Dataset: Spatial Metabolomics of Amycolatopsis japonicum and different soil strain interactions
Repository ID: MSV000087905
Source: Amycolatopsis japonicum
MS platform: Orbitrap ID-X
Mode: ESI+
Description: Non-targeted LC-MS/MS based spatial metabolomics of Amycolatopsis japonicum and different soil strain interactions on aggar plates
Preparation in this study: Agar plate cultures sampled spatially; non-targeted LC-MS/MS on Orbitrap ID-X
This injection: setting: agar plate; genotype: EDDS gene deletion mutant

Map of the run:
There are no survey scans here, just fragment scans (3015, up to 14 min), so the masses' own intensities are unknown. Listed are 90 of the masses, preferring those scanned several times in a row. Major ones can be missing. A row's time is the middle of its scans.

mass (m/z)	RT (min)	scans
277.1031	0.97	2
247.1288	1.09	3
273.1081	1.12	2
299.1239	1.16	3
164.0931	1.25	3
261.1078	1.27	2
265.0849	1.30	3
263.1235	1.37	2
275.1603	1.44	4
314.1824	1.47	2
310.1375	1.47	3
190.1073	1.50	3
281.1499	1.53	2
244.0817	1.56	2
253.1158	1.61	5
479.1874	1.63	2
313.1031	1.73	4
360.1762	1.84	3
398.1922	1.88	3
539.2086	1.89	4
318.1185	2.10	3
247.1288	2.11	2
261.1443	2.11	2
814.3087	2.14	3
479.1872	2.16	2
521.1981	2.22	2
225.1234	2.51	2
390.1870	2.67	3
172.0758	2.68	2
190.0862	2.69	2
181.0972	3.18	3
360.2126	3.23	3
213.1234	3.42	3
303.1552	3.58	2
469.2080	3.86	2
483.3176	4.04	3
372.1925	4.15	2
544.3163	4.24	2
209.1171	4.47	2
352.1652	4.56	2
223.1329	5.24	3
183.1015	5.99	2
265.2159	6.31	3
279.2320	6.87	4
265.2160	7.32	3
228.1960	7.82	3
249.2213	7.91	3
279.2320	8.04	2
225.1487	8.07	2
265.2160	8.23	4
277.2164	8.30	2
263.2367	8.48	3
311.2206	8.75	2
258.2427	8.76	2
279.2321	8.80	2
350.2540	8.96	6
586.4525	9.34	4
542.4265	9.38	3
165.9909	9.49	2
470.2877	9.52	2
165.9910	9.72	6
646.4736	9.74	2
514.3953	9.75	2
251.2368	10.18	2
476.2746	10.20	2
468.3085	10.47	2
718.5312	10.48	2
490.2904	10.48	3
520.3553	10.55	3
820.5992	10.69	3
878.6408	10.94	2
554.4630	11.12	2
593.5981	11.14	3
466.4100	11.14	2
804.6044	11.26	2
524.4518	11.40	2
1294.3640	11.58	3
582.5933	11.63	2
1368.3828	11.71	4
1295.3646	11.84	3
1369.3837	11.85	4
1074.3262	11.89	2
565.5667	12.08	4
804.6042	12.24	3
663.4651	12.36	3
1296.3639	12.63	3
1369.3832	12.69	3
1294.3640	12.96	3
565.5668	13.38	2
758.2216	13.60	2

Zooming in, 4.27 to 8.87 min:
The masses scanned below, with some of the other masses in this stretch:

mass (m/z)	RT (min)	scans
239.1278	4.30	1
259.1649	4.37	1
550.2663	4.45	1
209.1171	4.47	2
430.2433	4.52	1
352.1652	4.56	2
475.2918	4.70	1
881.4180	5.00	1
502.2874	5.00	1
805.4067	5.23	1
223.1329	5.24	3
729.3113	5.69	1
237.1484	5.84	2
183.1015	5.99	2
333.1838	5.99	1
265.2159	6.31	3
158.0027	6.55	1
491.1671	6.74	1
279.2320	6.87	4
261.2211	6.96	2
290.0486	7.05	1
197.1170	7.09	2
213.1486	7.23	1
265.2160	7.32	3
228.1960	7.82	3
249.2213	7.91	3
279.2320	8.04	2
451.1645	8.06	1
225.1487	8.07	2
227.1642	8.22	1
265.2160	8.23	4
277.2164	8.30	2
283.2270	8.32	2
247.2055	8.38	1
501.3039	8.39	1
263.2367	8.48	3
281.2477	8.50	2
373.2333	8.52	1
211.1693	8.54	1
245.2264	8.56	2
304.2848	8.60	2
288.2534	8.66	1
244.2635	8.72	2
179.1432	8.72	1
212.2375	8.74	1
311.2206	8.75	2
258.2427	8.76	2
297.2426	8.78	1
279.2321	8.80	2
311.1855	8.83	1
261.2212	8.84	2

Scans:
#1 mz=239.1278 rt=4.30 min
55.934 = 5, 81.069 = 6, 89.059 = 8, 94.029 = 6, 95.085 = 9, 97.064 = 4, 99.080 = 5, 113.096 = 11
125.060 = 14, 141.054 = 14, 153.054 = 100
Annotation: Ion C13H19O4+, likely [M+H]+ of C13H18O4; structure open. Estimated probability 0.94.
Assigned peaks:
- m/z 81.069 C6H9+ (loss of C7H10O4)
- m/z 89.059 C4H9O2+ (loss of C9H10O2)
- m/z 95.085 C7H11+ (loss of C6H8O4)
- m/z 97.064 C6H9O+ (loss of C7H10O3)
- m/z 99.080 C6H11O+ (loss of C7H8O3)
- m/z 113.096 C7H13O+ (loss of C6H6O3)
- m/z 125.060 C7H9O2+ (loss of C6H10O2)
- m/z 141.054 C7H9O3+ (loss of C6H10O)
- m/z 153.054 C8H9O3+ (loss of C5H10O)

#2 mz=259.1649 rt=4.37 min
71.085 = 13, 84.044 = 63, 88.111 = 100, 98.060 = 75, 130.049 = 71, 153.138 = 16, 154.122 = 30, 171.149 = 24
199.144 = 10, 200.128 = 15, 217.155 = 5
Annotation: Ion C12H23N2O4+, likely [M+H]+ of C12H22N2O4; structure open. Estimated probability 0.99. Class: Carboxylic acids and derivatives.
Possible structures for C12H22N2O4 [M+H]+ (probability):
- 0.09 CCCCCNC(=O)CCC(NC(C)=O)C(=O)O (in silico)
- 0.04 CC(=O)NC(CCC(=O)NCCC(C)C)C(=O)O (in silico)
- 0.87 something else
Assigned peaks:
- m/z 71.085 C5H11+ (loss of C7H12N2O4)
- m/z 84.044 C4H6NO+ (loss of C8H17NO3)
- m/z 88.111 C5H14N+ (loss of C7H9NO4)
- m/z 98.060 C5H8NO+ (loss of C7H15NO3)
- m/z 130.049 C5H8NO3+ (loss of C7H15NO)
- m/z 153.138 C9H17N2+ (loss of C3H6O4)
- m/z 154.122 C9H16NO+ (loss of C3H7NO3)
- m/z 171.149 C9H19N2O+ (loss of C3H4O3)
- m/z 199.144 C10H19N2O2+ (loss of C2H4O2)
- m/z 200.128 C10H18NO3+ (loss of C2H5NO)

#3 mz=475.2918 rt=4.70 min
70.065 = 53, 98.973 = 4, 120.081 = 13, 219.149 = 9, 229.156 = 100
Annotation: Best ion formula, uncertain: C25H39N4O5+. Estimated probability 0.82.
Assigned peaks:
- m/z 70.065 C4H8N+
- m/z 120.081 C8H10N+
- m/z 219.149 C13H19N2O+
- m/z 229.156 C14H19N3+•

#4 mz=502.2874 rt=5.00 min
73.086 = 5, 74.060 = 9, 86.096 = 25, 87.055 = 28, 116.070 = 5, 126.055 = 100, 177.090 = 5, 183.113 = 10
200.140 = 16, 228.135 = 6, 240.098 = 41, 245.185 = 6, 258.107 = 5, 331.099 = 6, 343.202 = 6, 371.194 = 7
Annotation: By mass alone: 126.055 C6H8NO2+, 116.070 C5H10NO2+, 87.055 C3H7N2O+, 86.096 C5H12N+, 74.060 C3H8NO+. Formula candidates: C22H40N5O8+ 0.10. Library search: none.

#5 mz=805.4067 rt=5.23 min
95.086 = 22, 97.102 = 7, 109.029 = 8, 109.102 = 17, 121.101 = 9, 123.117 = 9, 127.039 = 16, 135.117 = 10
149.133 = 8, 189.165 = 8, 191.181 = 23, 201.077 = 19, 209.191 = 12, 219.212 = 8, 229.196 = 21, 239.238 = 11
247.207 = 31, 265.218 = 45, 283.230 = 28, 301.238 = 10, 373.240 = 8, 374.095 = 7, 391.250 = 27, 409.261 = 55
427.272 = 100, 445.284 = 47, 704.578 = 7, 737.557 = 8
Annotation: By mass alone: 149.133 C11H17+, 135.117 C10H15+, 121.101 C9H13+, 109.029 C6H5O2+, 95.086 C7H11+. Formula: undetermined. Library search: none.

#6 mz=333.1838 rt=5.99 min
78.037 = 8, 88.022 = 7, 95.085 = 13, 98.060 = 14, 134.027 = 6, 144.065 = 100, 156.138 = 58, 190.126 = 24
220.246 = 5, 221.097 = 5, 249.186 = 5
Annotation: Formula candidates: C15H29N2O4S+ 0.63. The first would be C15H28N2O4S as [M+H]+. Assuming C15H29N2O4S+: fragments: 190.126 C9H20NOS+, 156.138 C9H18NO+, 144.065 C6H10NO3+, 134.027 C4H8NO2S+, 98.060 C5H8NO+, 95.085 C7H11+, 88.022 C3H6NS+, 78.037 C2H8NS+. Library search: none.

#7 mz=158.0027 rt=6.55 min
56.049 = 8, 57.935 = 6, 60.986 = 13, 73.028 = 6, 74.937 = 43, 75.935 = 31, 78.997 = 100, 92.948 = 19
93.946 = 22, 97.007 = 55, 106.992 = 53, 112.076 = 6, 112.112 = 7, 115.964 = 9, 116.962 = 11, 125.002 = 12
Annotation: Formula: undetermined. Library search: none.

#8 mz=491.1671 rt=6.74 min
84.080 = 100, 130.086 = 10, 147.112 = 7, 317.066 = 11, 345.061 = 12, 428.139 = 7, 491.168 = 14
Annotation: Formula candidates: C24H31N2O5S2+ 0.50; C24H23N6O6+ 0.10. The first would be C24H30N2O5S2 as [M+H]+. Assuming C24H31N2O5S2+: assigned ions: 345.061 C18H17O3S2+, 317.066 C17H17O2S2+, 147.112 C6H15N2O2+, 130.086 C6H12NO2+, 84.080 C5H10N+. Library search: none.

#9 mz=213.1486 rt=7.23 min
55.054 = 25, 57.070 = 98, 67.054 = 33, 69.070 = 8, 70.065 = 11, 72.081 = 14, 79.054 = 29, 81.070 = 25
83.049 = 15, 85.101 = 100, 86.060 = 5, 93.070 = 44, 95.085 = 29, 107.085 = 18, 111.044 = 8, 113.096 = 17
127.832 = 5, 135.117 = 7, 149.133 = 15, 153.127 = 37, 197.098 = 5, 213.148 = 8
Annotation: Neutral losses: C2H4O2 to 153.127, CH2O2 + H2O to 149.133. By mass alone: 153.127 C10H17O+, 149.133 C11H17+, 135.117 C10H15+, 113.096 C7H13O+, 111.044 C6H7O2+, 107.085 C8H11+, 95.085 C7H11+, 93.070 C7H9+, 85.101 C6H13+, 83.049 C5H7O+, 81.070 C6H9+, 79.054 C6H7+, 69.070 C5H9+, 67.054 C5H7+, 57.070 C4H9+, 55.054 C4H7+. Formula: undetermined. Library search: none.

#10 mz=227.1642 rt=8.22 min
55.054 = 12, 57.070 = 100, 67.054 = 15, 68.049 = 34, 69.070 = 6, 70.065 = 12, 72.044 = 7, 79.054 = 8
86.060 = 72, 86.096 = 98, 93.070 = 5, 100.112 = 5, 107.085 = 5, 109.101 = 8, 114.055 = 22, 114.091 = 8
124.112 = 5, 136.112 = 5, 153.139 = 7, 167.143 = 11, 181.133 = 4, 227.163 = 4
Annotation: Neutral losses: C2H4O2 to 167.143. By mass alone: 167.143 C11H19O+, 153.139 C9H17N2+, 109.101 C8H13+, 93.070 C7H9+, 79.054 C6H7+, 69.070 C5H9+, 67.054 C5H7+, 57.070 C4H9+, 55.054 C4H7+. Formula: undetermined. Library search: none.

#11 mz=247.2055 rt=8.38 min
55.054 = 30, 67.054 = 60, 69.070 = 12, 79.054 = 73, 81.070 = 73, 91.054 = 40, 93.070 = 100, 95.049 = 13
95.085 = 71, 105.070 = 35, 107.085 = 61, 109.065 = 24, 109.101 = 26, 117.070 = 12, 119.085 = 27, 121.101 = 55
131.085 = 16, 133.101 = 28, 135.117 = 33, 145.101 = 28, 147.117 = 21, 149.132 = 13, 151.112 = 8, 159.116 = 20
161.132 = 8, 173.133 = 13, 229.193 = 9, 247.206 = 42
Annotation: A weak lead: FA 17:3, C17H28O2, [M+H-H2O]+. Estimated probability 0.51.
Assigned peaks:
- m/z 55.054 C4H7+ (loss of C13H20O)
- m/z 67.054 C5H7+ (loss of C12H20O)
- m/z 69.070 C5H9+ (loss of C12H18O)
- m/z 79.054 C6H7+ (loss of C11H20O)
- m/z 81.070 C6H9+ (loss of C11H18O)
- m/z 91.054 C7H7+ (loss of C10H20O)
- m/z 93.070 C7H9+ (loss of C10H18O)
- m/z 95.049 C6H7O+ (loss of C11H20)
- m/z 95.085 C7H11+ (loss of C10H16O)
- m/z 105.070 C8H9+ (loss of C9H18O)
- m/z 107.085 C8H11+ (loss of C9H16O)
- m/z 109.065 C7H9O+ (loss of C10H18)
- m/z 109.101 C8H13+ (loss of C9H14O)
- m/z 117.070 C9H9+ (loss of C8H18O)
- m/z 119.085 C9H11+ (loss of C8H16O)
- m/z 121.101 C9H13+ (loss of C8H14O)
- m/z 131.085 C10H11+ (loss of C7H16O)
- m/z 133.101 C10H13+ (loss of C7H14O)
- m/z 135.117 C10H15+ (loss of C7H12O)
- m/z 145.101 C11H13+ (loss of C6H14O)
- m/z 147.117 C11H15+ (loss of C6H12O)
- m/z 149.132 C11H17+ (loss of C6H10O)
- m/z 151.112 C10H15O+ (loss of C7H12)
- m/z 159.116 C12H15+ (loss of C5H12O)
- m/z 161.132 C12H17+ (loss of C5H10O)
- m/z 173.133 C13H17+ (loss of C4H10O)
- m/z 247.206 precursor

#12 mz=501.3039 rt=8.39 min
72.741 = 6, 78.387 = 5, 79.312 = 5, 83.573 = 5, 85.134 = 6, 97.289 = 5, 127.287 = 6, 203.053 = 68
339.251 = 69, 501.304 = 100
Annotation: Ion C24H46NaO9+, likely [M+Na]+ of C24H46O9; structure open. Estimated probability 0.99.
Possible structures for C24H46O9 [M+Na]+ (probability):
- 0.21 CC(C(=O)O)C(CCCCCCCCCCCC(C)(C)O)OC1OC(CO)C(O)C(O)C1O
- 0.79 something else
Assigned peaks:
- m/z 203.053 C6H12NaO6+
- m/z 339.251 C18H36NaO4+ (loss of C6H10O5)
- m/z 501.304 precursor

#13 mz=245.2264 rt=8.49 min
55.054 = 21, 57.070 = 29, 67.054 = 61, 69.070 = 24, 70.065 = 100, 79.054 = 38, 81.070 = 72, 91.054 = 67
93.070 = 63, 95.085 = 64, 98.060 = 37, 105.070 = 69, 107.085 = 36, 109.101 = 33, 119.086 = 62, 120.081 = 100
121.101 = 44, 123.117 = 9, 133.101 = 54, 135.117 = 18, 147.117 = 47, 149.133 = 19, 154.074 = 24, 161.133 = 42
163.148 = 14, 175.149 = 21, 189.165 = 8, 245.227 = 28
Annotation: By mass alone: 163.148 C12H19+, 161.133 C12H17+, 149.133 C11H17+, 147.117 C11H15+, 135.117 C10H15+, 133.101 C10H13+, 123.117 C9H15+, 121.101 C9H13+, 119.086 C9H11+, 109.101 C8H13+, 107.085 C8H11+, 105.070 C8H9+, 95.085 C7H11+, 93.070 C7H9+, 91.054 C7H7+, 81.070 C6H9+, 79.054 C6H7+, 69.070 C5H9+, 67.054 C5H7+, 57.070 C4H9+, 55.054 C4H7+. Formula: undetermined. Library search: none.

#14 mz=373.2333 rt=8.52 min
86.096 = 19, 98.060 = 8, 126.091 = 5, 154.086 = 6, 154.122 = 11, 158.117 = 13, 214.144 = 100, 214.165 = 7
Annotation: Best ion formula, uncertain: C18H33N2O6+. Estimated probability 0.58.
Assigned peaks:
- m/z 86.096 C5H12N+
- m/z 98.060 C5H8NO+
- m/z 126.091 C7H12NO+
- m/z 154.086 C8H12NO2+
- m/z 154.122 C9H16NO+
- m/z 158.117 C8H16NO2+
- m/z 214.144 C11H20NO3+ (loss of C7H13NO3)

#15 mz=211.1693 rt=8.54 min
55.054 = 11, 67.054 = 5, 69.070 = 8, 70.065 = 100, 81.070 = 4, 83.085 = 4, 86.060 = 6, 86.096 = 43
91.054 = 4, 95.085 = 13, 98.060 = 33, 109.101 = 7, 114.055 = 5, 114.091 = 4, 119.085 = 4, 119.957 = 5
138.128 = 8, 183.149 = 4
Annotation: By mass alone: 109.101 C8H13+, 95.085 C7H11+, 69.070 C5H9+, 55.054 C4H7+. Formula: undetermined. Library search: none.

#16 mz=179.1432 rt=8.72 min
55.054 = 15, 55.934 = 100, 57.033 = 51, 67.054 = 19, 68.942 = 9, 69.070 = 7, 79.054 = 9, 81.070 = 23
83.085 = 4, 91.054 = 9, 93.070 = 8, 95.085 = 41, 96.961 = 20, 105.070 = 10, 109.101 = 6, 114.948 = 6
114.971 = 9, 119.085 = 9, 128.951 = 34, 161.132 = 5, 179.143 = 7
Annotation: Ion C12H19O+, likely [M+H]+ of C12H18O; structure open. Estimated probability 0.79.
Assigned peaks:
- m/z 55.054 C4H7+ (loss of C8H12O)
- m/z 57.033 C3H5O+ (loss of C9H14)
- m/z 67.054 C5H7+ (loss of C7H12O)
- m/z 69.070 C5H9+ (loss of C7H10O)
- m/z 79.054 C6H7+ (loss of C6H12O)
- m/z 81.070 C6H9+ (loss of C6H10O)
- m/z 83.085 C6H11+ (loss of C6H8O)
- m/z 91.054 C7H7+ (loss of C5H12O)
- m/z 93.070 C7H9+ (loss of C5H10O)
- m/z 95.085 C7H11+ (loss of C5H8O)
- m/z 105.070 C8H9+ (loss of C4H10O)
- m/z 109.101 C8H13+ (loss of C4H6O)
- m/z 119.085 C9H11+ (loss of C3H8O)
- m/z 161.132 C12H17+ (loss of H2O)
- m/z 179.143 precursor

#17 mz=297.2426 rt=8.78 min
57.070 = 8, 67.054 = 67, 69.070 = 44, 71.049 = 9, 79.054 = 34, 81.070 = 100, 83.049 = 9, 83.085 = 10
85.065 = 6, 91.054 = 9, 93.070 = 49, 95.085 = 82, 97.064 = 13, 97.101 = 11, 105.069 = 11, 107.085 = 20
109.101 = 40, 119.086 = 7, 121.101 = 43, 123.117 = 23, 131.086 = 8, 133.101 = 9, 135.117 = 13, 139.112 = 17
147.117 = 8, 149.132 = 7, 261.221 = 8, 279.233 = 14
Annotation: A weak lead: FA 18:1;O2, C18H34O4, [M+H-H2O]+. Estimated probability 0.54.
Assigned peaks:
- m/z 57.070 C4H9+
- m/z 67.054 C5H7+
- m/z 69.070 C5H9+
- m/z 71.049 C4H7O+
- m/z 79.054 C6H7+
- m/z 81.070 C6H9+
- m/z 83.049 C5H7O+
- m/z 83.085 C6H11+
- m/z 85.065 C5H9O+
- m/z 91.054 C7H7+
- m/z 93.070 C7H9+
- m/z 95.085 C7H11+
- m/z 97.064 C6H9O+
- m/z 97.101 C7H13+
- m/z 105.069 C8H9+
- m/z 107.085 C8H11+ (loss of C10H22O3)
- m/z 109.101 C8H13+ (loss of C10H20O3)
- m/z 119.086 C9H11+
- m/z 121.101 C9H13+ (loss of C9H20O3)
- m/z 123.117 C9H15+ (loss of C9H18O3)
- m/z 131.086 C10H11+
- m/z 133.101 C10H13+
- m/z 135.117 C10H15+ (loss of C8H18O3)
- m/z 139.112 C9H15O+ (loss of C9H18O2)
- m/z 147.117 C11H15+
- m/z 149.132 C11H17+ (loss of C7H16O3)
- m/z 261.221 C18H29O+ (loss of 2 H2O)

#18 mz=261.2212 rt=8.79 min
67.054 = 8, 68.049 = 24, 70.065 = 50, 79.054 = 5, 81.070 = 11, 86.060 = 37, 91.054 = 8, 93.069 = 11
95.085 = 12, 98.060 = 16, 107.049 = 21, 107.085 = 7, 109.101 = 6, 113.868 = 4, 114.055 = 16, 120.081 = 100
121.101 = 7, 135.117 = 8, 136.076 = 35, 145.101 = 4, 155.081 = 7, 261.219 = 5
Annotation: By mass alone: 135.117 C10H15+, 121.101 C9H13+, 109.101 C8H13+, 107.085 C8H11+, 107.049 C7H7O+, 95.085 C7H11+, 93.069 C7H9+, 91.054 C7H7+, 81.070 C6H9+, 67.054 C5H7+. Formula: undetermined. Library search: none.

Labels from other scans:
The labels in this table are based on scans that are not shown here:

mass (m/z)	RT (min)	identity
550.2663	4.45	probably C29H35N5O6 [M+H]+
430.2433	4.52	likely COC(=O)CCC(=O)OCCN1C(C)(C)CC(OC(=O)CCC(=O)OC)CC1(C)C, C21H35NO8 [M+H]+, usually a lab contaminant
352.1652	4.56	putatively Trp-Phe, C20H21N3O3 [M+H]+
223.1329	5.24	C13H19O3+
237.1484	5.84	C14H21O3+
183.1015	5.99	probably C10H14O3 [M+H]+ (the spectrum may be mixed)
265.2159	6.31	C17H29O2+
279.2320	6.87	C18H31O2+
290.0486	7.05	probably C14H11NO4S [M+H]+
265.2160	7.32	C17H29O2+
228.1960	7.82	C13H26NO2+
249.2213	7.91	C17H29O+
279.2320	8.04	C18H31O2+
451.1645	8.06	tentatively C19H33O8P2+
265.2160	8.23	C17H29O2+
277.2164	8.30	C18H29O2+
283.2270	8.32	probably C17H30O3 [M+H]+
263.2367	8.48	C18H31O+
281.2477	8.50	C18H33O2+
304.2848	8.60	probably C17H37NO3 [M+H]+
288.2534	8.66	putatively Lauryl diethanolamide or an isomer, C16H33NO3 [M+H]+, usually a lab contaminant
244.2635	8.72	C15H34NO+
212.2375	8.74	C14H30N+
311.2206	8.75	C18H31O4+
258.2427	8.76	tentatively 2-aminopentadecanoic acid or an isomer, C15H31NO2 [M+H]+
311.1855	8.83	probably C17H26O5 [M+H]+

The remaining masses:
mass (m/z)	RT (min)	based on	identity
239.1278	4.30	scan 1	probably C13H18O4 [M+H]+
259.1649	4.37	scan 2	probably C12H22N2O4 [M+H]+
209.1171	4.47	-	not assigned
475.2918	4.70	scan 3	tentatively C25H39N4O5+
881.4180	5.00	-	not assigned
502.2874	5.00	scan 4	not assigned
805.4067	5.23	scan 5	not assigned
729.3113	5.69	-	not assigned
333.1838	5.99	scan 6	not assigned
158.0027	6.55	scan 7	not assigned
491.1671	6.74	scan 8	not assigned
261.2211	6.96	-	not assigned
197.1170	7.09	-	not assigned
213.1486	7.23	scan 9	not assigned
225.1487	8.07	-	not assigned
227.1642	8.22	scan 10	not assigned
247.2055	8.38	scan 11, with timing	tentatively FA 17:3, C17H28O2 [M+H-H2O]+, though it may just be [M+H-2H2O]+ of the molecule that gives 283.2270 (C17H30O3)
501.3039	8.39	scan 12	probably C24H46O9 [M+Na]+
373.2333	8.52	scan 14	tentatively C18H33N2O6+
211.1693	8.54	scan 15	not assigned
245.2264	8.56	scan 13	not assigned
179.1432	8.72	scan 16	probably C12H18O [M+H]+
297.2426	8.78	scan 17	tentatively FA 18:1;O2, C18H34O4 [M+H-H2O]+
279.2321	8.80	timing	probably [M+H-2H2O]+ of the molecule that gives 297.2426 (tentatively FA 18:1;O2)
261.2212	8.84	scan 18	not assigned

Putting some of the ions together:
- At 8.78 min, 2 masses probably come from one molecule, tentatively FA 18:1;O2 (C18H34O4): 297.2426 [M+H-H2O]+ and 279.2321 [M+H-2H2O]+.